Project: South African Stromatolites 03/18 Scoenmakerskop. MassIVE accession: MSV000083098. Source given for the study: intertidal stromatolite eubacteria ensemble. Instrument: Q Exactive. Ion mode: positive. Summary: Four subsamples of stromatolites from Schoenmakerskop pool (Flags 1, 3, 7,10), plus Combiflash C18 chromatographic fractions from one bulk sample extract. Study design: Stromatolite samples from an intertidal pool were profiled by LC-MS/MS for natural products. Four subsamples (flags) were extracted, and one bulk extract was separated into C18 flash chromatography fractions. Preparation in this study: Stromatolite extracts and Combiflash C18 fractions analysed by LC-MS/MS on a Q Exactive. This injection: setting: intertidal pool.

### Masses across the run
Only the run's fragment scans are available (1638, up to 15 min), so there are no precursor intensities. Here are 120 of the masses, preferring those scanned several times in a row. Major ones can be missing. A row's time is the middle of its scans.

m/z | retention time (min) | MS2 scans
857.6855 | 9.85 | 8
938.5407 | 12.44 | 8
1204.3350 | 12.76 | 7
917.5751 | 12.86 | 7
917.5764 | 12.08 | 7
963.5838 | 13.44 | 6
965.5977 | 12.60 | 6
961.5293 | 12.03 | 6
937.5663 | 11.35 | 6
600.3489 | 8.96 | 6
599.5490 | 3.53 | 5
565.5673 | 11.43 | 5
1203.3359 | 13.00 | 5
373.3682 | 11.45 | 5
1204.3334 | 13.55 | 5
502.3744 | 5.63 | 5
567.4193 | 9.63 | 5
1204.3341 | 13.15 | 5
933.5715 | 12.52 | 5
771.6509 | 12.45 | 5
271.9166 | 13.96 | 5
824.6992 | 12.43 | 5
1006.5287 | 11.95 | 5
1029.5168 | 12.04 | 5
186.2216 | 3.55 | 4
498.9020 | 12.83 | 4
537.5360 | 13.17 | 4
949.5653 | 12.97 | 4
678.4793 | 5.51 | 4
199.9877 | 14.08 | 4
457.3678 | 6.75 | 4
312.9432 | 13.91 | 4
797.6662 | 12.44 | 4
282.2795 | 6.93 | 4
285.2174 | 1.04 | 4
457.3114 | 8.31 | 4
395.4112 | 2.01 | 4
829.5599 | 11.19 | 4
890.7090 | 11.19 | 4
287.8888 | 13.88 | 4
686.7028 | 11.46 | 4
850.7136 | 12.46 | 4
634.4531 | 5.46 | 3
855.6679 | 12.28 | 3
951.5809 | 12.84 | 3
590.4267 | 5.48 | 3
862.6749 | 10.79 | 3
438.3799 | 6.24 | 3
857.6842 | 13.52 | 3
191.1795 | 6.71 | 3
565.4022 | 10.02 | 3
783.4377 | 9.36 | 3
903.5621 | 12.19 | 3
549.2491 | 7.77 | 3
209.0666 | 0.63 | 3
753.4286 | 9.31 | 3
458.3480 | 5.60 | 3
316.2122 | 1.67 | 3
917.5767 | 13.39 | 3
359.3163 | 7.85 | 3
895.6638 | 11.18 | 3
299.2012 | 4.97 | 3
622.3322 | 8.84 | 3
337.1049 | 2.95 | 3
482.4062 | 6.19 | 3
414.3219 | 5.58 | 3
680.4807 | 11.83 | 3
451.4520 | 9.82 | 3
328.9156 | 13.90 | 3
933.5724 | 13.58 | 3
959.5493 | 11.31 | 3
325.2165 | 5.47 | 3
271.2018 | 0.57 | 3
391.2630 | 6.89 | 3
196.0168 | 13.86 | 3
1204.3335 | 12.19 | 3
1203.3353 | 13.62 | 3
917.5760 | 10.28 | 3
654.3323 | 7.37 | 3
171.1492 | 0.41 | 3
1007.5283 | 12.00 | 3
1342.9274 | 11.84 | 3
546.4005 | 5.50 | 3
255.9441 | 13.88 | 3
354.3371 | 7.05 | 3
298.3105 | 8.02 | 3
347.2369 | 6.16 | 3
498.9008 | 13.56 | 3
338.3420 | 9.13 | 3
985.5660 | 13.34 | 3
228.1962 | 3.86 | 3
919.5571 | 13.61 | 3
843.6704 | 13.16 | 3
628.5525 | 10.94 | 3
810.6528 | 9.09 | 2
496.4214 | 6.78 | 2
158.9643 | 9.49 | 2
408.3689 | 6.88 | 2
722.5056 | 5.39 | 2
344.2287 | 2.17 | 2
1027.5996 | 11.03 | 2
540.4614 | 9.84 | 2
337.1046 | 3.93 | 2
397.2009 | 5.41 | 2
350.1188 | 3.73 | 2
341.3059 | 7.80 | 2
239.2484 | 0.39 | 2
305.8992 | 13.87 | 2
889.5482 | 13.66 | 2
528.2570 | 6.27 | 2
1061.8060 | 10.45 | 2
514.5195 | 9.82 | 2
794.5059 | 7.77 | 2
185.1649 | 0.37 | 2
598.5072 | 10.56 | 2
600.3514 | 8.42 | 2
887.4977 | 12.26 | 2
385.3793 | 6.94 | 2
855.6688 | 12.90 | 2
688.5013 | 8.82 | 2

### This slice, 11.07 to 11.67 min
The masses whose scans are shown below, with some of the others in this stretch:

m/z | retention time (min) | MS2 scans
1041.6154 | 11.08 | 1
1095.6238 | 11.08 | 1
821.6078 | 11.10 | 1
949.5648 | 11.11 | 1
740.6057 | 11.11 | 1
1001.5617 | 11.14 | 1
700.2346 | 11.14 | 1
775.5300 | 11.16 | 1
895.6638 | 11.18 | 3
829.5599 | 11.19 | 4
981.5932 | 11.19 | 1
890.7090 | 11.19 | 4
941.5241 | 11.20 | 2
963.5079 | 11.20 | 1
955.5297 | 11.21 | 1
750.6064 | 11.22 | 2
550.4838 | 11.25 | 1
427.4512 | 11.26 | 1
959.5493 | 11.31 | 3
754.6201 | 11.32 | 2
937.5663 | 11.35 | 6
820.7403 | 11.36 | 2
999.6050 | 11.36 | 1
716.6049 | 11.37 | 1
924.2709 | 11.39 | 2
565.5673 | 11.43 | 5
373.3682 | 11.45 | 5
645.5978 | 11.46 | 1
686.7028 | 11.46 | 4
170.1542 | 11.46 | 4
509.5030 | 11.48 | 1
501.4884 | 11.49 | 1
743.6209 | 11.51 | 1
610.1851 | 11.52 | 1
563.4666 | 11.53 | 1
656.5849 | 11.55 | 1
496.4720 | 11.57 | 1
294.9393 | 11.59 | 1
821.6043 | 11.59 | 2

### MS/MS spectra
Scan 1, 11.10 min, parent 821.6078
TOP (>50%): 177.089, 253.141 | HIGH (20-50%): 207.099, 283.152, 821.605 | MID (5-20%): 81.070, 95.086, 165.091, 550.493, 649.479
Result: Low-mass fragments fit 95.086 C7H11+, 81.070 C6H9+.

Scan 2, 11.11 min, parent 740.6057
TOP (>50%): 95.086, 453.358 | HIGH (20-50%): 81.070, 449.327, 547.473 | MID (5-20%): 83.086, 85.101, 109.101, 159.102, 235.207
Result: Low-mass fragments fit 159.102 C8H15O3+, 109.101 C8H13+, 95.086 C7H11+, 85.101 C6H13+, 83.086 C6H11+, 81.070 C6H9+.

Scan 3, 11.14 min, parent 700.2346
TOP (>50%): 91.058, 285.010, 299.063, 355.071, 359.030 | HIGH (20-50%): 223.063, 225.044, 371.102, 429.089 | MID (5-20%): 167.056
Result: Likely siloxane background ion. Confidence 0.95.

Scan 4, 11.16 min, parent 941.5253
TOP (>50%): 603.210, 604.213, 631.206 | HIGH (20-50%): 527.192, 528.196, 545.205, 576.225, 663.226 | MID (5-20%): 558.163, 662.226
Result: [M+NH4]+ of C47H73NO17; a weak lead is CC1C=CC=CC=CC=CC=CC=CC=CC(OC2OC(C)C(O)C(N)C2O)CC2OC(O)(CC(O)CC(O)CC(O)CC(O)CC(O)CC(=O)OC(C)C(C)C1O)CC(O)C2C(=O)O or something close to it. Confidence 0.52.
Assigned peaks: 663.226: C27H39N2O17+ | 604.213: C25H36N2O15+• | 528.196: C23H32N2O12+• | 527.192: C16H35N2O17+

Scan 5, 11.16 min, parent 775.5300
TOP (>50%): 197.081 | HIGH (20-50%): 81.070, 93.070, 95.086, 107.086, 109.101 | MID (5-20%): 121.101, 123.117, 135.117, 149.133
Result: Low-mass fragments fit 149.133 C11H17+, 135.117 C10H15+, 123.117 C9H15+, 121.101 C9H13+, 109.101 C8H13+, 107.086 C8H11+, 95.086 C7H11+, 93.070 C7H9+, 81.070 C6H9+.

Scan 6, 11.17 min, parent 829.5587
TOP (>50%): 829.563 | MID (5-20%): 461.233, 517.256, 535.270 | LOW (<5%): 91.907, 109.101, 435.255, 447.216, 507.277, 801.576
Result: Low-mass fragments fit 109.101 C8H13+.

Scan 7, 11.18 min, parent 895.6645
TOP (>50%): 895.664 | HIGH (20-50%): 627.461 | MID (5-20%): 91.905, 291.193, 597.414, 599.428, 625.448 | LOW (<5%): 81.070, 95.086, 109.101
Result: Low-mass fragments fit 109.101 C8H13+, 95.086 C7H11+, 81.070 C6H9+.

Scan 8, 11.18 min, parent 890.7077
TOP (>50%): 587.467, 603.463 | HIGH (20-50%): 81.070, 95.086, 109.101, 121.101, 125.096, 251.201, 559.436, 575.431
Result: Ion formula probably C53H96NO9+. Confidence 0.56.
Assigned peaks: 603.463: C37H63O6+ | 587.467: C37H63O5+ | 575.431: C35H59O6+ | 559.436: C35H59O5+ | 251.201: C16H27O2+ | 125.096: C8H13O+ | 121.101: C9H13+ | 109.101: C8H13+ | 95.086: C7H11+ | 81.070: C6H9+

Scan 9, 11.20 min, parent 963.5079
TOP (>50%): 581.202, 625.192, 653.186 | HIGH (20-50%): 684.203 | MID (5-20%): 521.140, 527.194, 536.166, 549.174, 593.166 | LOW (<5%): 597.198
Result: Ion formula probably C47H76N2NaO17+. Another ion of the same compound would help confirm this.

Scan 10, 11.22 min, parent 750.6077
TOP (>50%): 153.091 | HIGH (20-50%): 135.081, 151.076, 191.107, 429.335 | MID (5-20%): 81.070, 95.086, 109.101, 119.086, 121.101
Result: Low-mass fragments fit 153.091 C9H13O2+, 151.076 C9H11O2+, 135.081 C9H11O+, 121.101 C9H13+, 119.086 C9H11+, 109.101 C8H13+, 95.086 C7H11+, 81.070 C6H9+.

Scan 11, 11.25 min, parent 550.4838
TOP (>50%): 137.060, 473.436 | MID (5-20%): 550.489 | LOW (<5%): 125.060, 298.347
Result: Ion formula probably C34H64NO4+. Confidence 0.79.
Assigned peaks: 550.489: C34H64NO4+ precursor | 473.436: C32H57O2+ loss of C2H7NO2 | 137.060: C8H9O2+

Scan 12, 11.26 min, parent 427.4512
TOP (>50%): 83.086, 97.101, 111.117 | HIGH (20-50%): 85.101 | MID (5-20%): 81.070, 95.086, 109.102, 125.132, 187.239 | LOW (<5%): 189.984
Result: Ion formula probably C28H59O2+. Confidence 0.51.
Assigned peaks: 125.132: C9H17+ | 111.117: C8H15+ | 109.102: C8H13+ | 97.101: C7H13+ | 95.086: C7H11+ | 85.101: C6H13+ | 83.086: C6H11+ | 81.070: C6H9+
Candidates for C28H58O2 [M+H]+, with the chance of each: 1,28-Octacosanediol, OCCCCCCCCCCCCCCCCCCCCCCCCCCCCO: 0.24 | other: 0.76

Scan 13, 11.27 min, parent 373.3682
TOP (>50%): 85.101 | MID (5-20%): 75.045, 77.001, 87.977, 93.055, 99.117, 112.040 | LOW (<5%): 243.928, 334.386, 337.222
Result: C23H49O3+; most likely C23H48O3 as [M+H]+. No structure assigned. Confidence 0.97.
Assigned peaks: 99.117: C7H15+ | 93.055: C3H9O3+ | 85.101: C6H13+ | 75.045: C3H7O2+

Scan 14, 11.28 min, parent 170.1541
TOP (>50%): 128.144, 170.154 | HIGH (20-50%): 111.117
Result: C10H20NO+; most likely C10H19NO as [M+H]+. No structure assigned. Confidence 0.89.
Assigned peaks: 170.154: C10H20NO+ precursor | 128.144: C8H18N+ loss of C2H2O | 111.117: C8H15+ loss of C2H5NO

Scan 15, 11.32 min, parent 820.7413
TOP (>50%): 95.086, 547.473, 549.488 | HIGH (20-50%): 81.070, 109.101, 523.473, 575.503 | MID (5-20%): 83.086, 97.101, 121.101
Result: triacylglycerol; TG 48:2; C51H94O6; [M+NH4]+.
Assigned peaks: 575.503: C37H67O4+ | 549.488: C35H65O4+ | 547.473: C35H63O4+ | 523.473: C33H63O4+ | 121.101: C9H13+ | 109.101: C8H13+ | 97.101: C7H13+ | 95.086: C7H11+ | 83.086: C6H11+ | 81.070: C6H9+

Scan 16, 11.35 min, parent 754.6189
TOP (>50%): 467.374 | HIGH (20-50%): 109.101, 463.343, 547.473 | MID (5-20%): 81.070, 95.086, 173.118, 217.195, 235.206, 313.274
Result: Ion formula probably C44H84NO8+.
Assigned peaks: 547.473: C35H63O4+ | 467.374: C28H51O5+ | 313.274: C19H37O3+ | 235.206: C16H27O+ | 217.195: C16H25+ | 173.118: C9H17O3+ | 109.101: C8H13+ | 95.086: C7H11+ | 81.070: C6H9+

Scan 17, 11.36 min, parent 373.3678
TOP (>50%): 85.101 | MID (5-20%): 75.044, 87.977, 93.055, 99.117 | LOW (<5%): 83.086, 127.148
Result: Ion formula C23H49O3+; adduct and structure open. Confidence 1.00.
Assigned peaks: 127.148: C9H19+ | 99.117: C7H15+ | 93.055: C3H9O3+ | 85.101: C6H13+ | 75.044: C3H7O2+

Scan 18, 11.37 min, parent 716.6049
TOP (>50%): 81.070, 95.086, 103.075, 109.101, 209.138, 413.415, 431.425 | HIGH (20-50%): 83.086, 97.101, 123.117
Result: Ion formula probably C41H82NO8+. Another ion of the same compound would help confirm this. Confidence 0.53.
Assigned peaks: 209.138: C9H21O5+ | 123.117: C9H15+ | 109.101: C8H13+ | 103.075: C5H11O2+ | 97.101: C7H13+ | 95.086: C7H11+ | 83.086: C6H11+ | 81.070: C6H9+

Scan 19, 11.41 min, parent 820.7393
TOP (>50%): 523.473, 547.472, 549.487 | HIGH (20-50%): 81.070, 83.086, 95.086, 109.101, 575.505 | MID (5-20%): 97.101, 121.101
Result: triacylglycerol; TG 48:2; C51H94O6; [M+NH4]+.
Assigned peaks: 575.505: C37H67O4+ | 549.487: C35H65O4+ | 547.472: C35H63O4+ | 523.473: C33H63O4+ | 121.101: C9H13+ | 109.101: C8H13+ | 97.101: C7H13+ | 95.086: C7H11+ | 83.086: C6H11+ | 81.070: C6H9+

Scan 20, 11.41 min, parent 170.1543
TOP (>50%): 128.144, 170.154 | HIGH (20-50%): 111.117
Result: C10H20NO+; most likely C10H19NO as [M+H]+. No structure assigned. Confidence 0.93.
Assigned peaks: 170.154: C10H20NO+ precursor | 128.144: C8H18N+ loss of C2H2O | 111.117: C8H15+ loss of C2H5NO

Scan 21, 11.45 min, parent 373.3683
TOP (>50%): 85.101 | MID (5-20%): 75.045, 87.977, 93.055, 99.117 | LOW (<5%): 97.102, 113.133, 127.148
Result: Ion formula C23H49O3+; adduct and structure open. Confidence 1.00.
Assigned peaks: 127.148: C9H19+ | 99.117: C7H15+ | 93.055: C3H9O3+ | 85.101: C6H13+ | 75.045: C3H7O2+

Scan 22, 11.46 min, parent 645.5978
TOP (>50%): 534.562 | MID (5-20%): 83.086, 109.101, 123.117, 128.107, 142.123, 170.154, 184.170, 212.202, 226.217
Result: Low-mass fragments fit 170.154 C10H20NO+, 142.123 C8H16NO+, 128.107 C7H14NO+, 123.117 C9H15+, 109.101 C8H13+, 83.086 C6H11+. Candidate ion formulas, none certain: C38H81N2O3S+, score 0.08.

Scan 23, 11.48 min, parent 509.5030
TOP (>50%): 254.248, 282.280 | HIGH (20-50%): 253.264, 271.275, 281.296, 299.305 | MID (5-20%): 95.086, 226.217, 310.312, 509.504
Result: C32H65N2O2+; most likely C32H64N2O2 as [M+H]+. No structure assigned. Confidence 0.92. Class: Fatty Acyls.
Assigned peaks: 509.504: C32H65N2O2+ precursor | 310.312: C20H40NO+ | 299.305: C18H39N2O+ | 282.280: C18H36NO+ | 281.296: C18H37N2+ | 271.275: C16H35N2O+ | 254.248: C16H32NO+ | 253.264: C16H33N2+ | 226.217: C14H28NO+ | 95.086: C7H11+
Candidates for C32H64N2O2 [M+H]+, with the chance of each: N-[2-(tetradecanoylamino)ethyl]hexadecanamide, CCCCCCCCCCCCCCCC(=O)NCCNC(=O)CCCCCCCCCCCCC: 0.50 | other: 0.50

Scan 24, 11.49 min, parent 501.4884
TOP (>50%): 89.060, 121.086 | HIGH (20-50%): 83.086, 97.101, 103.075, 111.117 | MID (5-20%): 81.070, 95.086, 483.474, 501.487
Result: Ion formula C31H65O4+; adduct and structure open. Confidence 0.96.
Assigned peaks: 501.487: C31H65O4+ precursor | 121.086: C5H13O3+ | 111.117: C8H15+ | 103.075: C5H11O2+ | 97.101: C7H13+ | 95.086: C7H11+ | 83.086: C6H11+ | 81.070: C6H9+

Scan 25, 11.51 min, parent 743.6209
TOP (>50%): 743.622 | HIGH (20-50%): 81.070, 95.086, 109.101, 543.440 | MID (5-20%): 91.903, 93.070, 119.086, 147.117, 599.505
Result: Low-mass fragments fit 147.117 C11H15+, 119.086 C9H11+, 109.101 C8H13+, 95.086 C7H11+, 93.070 C7H9+, 81.070 C6H9+. Candidate ion formulas, none certain: C47H83O6+, score 0.34.

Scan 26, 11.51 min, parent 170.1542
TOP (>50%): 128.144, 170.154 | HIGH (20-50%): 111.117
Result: C10H20NO+; most likely C10H19NO as [M+H]+. No structure assigned. Confidence 0.92.
Assigned peaks: 170.154: C10H20NO+ precursor | 128.144: C8H18N+ loss of C2H2O | 111.117: C8H15+ loss of C2H5NO

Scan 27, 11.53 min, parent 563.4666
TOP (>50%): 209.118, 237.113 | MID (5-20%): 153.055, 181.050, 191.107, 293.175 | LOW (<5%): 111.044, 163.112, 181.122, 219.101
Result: Ion formula C35H63O5+; adduct and structure open. Confidence 0.98.
Assigned peaks: 293.175: C17H25O4+ | 237.113: C13H17O4+ | 209.118: C12H17O3+ | 191.107: C12H15O2+ | 181.050: C9H9O4+ | 153.055: C8H9O3+ | 111.044: C6H7O2+

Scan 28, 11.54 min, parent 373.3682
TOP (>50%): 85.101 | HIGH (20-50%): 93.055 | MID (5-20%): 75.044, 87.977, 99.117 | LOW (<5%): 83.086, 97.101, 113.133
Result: C23H49O3+; most likely C23H48O3 as [M+H]+. No structure assigned. Confidence 0.99.
Assigned peaks: 113.133: C8H17+ | 99.117: C7H15+ | 93.055: C3H9O3+ | 85.101: C6H13+ | 75.044: C3H7O2+

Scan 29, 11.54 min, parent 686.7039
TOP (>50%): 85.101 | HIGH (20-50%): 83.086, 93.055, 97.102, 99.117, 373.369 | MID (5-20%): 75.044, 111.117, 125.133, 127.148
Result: Low-mass fragments fit 127.148 C9H19+, 125.133 C9H17+, 111.117 C8H15+, 99.117 C7H15+, 97.102 C7H13+, 93.055 C3H9O3+, 85.101 C6H13+, 83.086 C6H11+, 75.044 C3H7O2+.

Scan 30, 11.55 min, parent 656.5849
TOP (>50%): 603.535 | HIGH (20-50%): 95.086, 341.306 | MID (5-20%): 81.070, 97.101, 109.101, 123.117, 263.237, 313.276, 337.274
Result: Low-mass fragments fit 123.117 C9H15+, 109.101 C8H13+, 97.101 C7H13+, 95.086 C7H11+, 81.070 C6H9+. Candidate ion formulas, none certain: C39H78NO6+, score 0.44.

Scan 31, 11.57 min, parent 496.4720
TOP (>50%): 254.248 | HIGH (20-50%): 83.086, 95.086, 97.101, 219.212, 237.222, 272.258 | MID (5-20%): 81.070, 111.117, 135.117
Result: C31H62NO3+; most likely C31H61NO3 as [M+H]+. No structure assigned. Confidence 0.94.
Assigned peaks: 272.258: C16H34NO2+ | 254.248: C16H32NO+ | 237.222: C16H29O+ | 219.212: C16H27+ | 135.117: C10H15+ | 111.117: C8H15+ | 97.101: C7H13+ | 95.086: C7H11+ | 83.086: C6H11+ | 81.070: C6H9+

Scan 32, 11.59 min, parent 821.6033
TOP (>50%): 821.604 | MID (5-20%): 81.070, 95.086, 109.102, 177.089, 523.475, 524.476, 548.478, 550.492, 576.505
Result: Low-mass fragments fit 109.102 C8H13+, 95.086 C7H11+, 81.070 C6H9+.

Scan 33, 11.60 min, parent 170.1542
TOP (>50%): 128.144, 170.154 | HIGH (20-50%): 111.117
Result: C10H20NO+; most likely C10H19NO as [M+H]+. No structure assigned. Confidence 0.92.
Assigned peaks: 170.154: C10H20NO+ precursor | 128.144: C8H18N+ loss of C2H2O | 111.117: C8H15+ loss of C2H5NO

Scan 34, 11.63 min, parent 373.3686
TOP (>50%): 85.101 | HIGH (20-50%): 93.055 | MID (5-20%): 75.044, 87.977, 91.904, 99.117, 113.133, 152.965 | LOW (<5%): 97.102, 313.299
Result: C23H49O3+; most likely C23H48O3 as [M+H]+. No structure assigned. Confidence 0.98.
Assigned peaks: 113.133: C8H17+ | 99.117: C7H15+ | 97.102: C7H13+ | 93.055: C3H9O3+ | 85.101: C6H13+ | 75.044: C3H7O2+

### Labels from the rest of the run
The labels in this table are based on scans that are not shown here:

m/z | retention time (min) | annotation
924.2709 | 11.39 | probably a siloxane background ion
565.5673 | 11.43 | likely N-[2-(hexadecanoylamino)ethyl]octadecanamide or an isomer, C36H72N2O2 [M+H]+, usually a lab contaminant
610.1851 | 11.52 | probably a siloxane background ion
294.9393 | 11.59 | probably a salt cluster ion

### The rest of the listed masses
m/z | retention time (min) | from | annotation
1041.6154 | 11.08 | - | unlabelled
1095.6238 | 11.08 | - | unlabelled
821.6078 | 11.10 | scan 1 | unlabelled
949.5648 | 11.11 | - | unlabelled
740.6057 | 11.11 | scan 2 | unlabelled
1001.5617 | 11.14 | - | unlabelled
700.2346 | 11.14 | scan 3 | probably a siloxane background ion
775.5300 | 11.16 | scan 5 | unlabelled
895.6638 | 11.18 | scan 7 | unlabelled
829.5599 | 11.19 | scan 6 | unlabelled
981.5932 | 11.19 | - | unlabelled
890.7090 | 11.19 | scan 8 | tentatively C53H96NO9+
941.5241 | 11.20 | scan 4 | tentatively CC1C=CC=CC=CC=CC=CC=CC=CC(OC2OC(C)C(O)C(N)C2O)CC2OC(O)(CC(O)CC(O)CC(O)CC(O)CC(O)CC(=O)OC(C)C(C)C1O)CC(O)C2C(=O)O or an isomer, C47H73NO17 [M+NH4]+
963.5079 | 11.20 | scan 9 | tentatively C47H76N2NaO17+
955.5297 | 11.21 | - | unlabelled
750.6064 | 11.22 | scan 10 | unlabelled
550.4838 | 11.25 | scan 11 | tentatively C34H64NO4+
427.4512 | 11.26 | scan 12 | tentatively C28H59O2+
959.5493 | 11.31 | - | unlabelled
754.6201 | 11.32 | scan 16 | tentatively C44H84NO8+
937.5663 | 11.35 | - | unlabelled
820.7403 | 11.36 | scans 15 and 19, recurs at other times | TG 48:2, C51H94O6 [M+NH4]+ (perhaps background, or a peak's tail)
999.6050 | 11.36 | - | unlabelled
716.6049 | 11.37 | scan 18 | tentatively C41H82NO8+
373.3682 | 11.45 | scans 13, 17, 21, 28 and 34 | probably C23H48O3 [M+H]+
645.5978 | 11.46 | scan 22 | unlabelled
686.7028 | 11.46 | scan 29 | unlabelled
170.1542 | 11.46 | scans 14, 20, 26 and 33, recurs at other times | probably C10H19NO [M+H]+ (perhaps background, or a peak's tail)
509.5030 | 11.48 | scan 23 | probably C32H64N2O2 [M+H]+
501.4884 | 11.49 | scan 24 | C31H65O4+
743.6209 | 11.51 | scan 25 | unlabelled
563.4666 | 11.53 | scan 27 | C35H63O5+
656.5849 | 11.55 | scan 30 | unlabelled
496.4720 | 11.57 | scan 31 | probably C31H61NO3 [M+H]+
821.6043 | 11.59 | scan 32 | unlabelled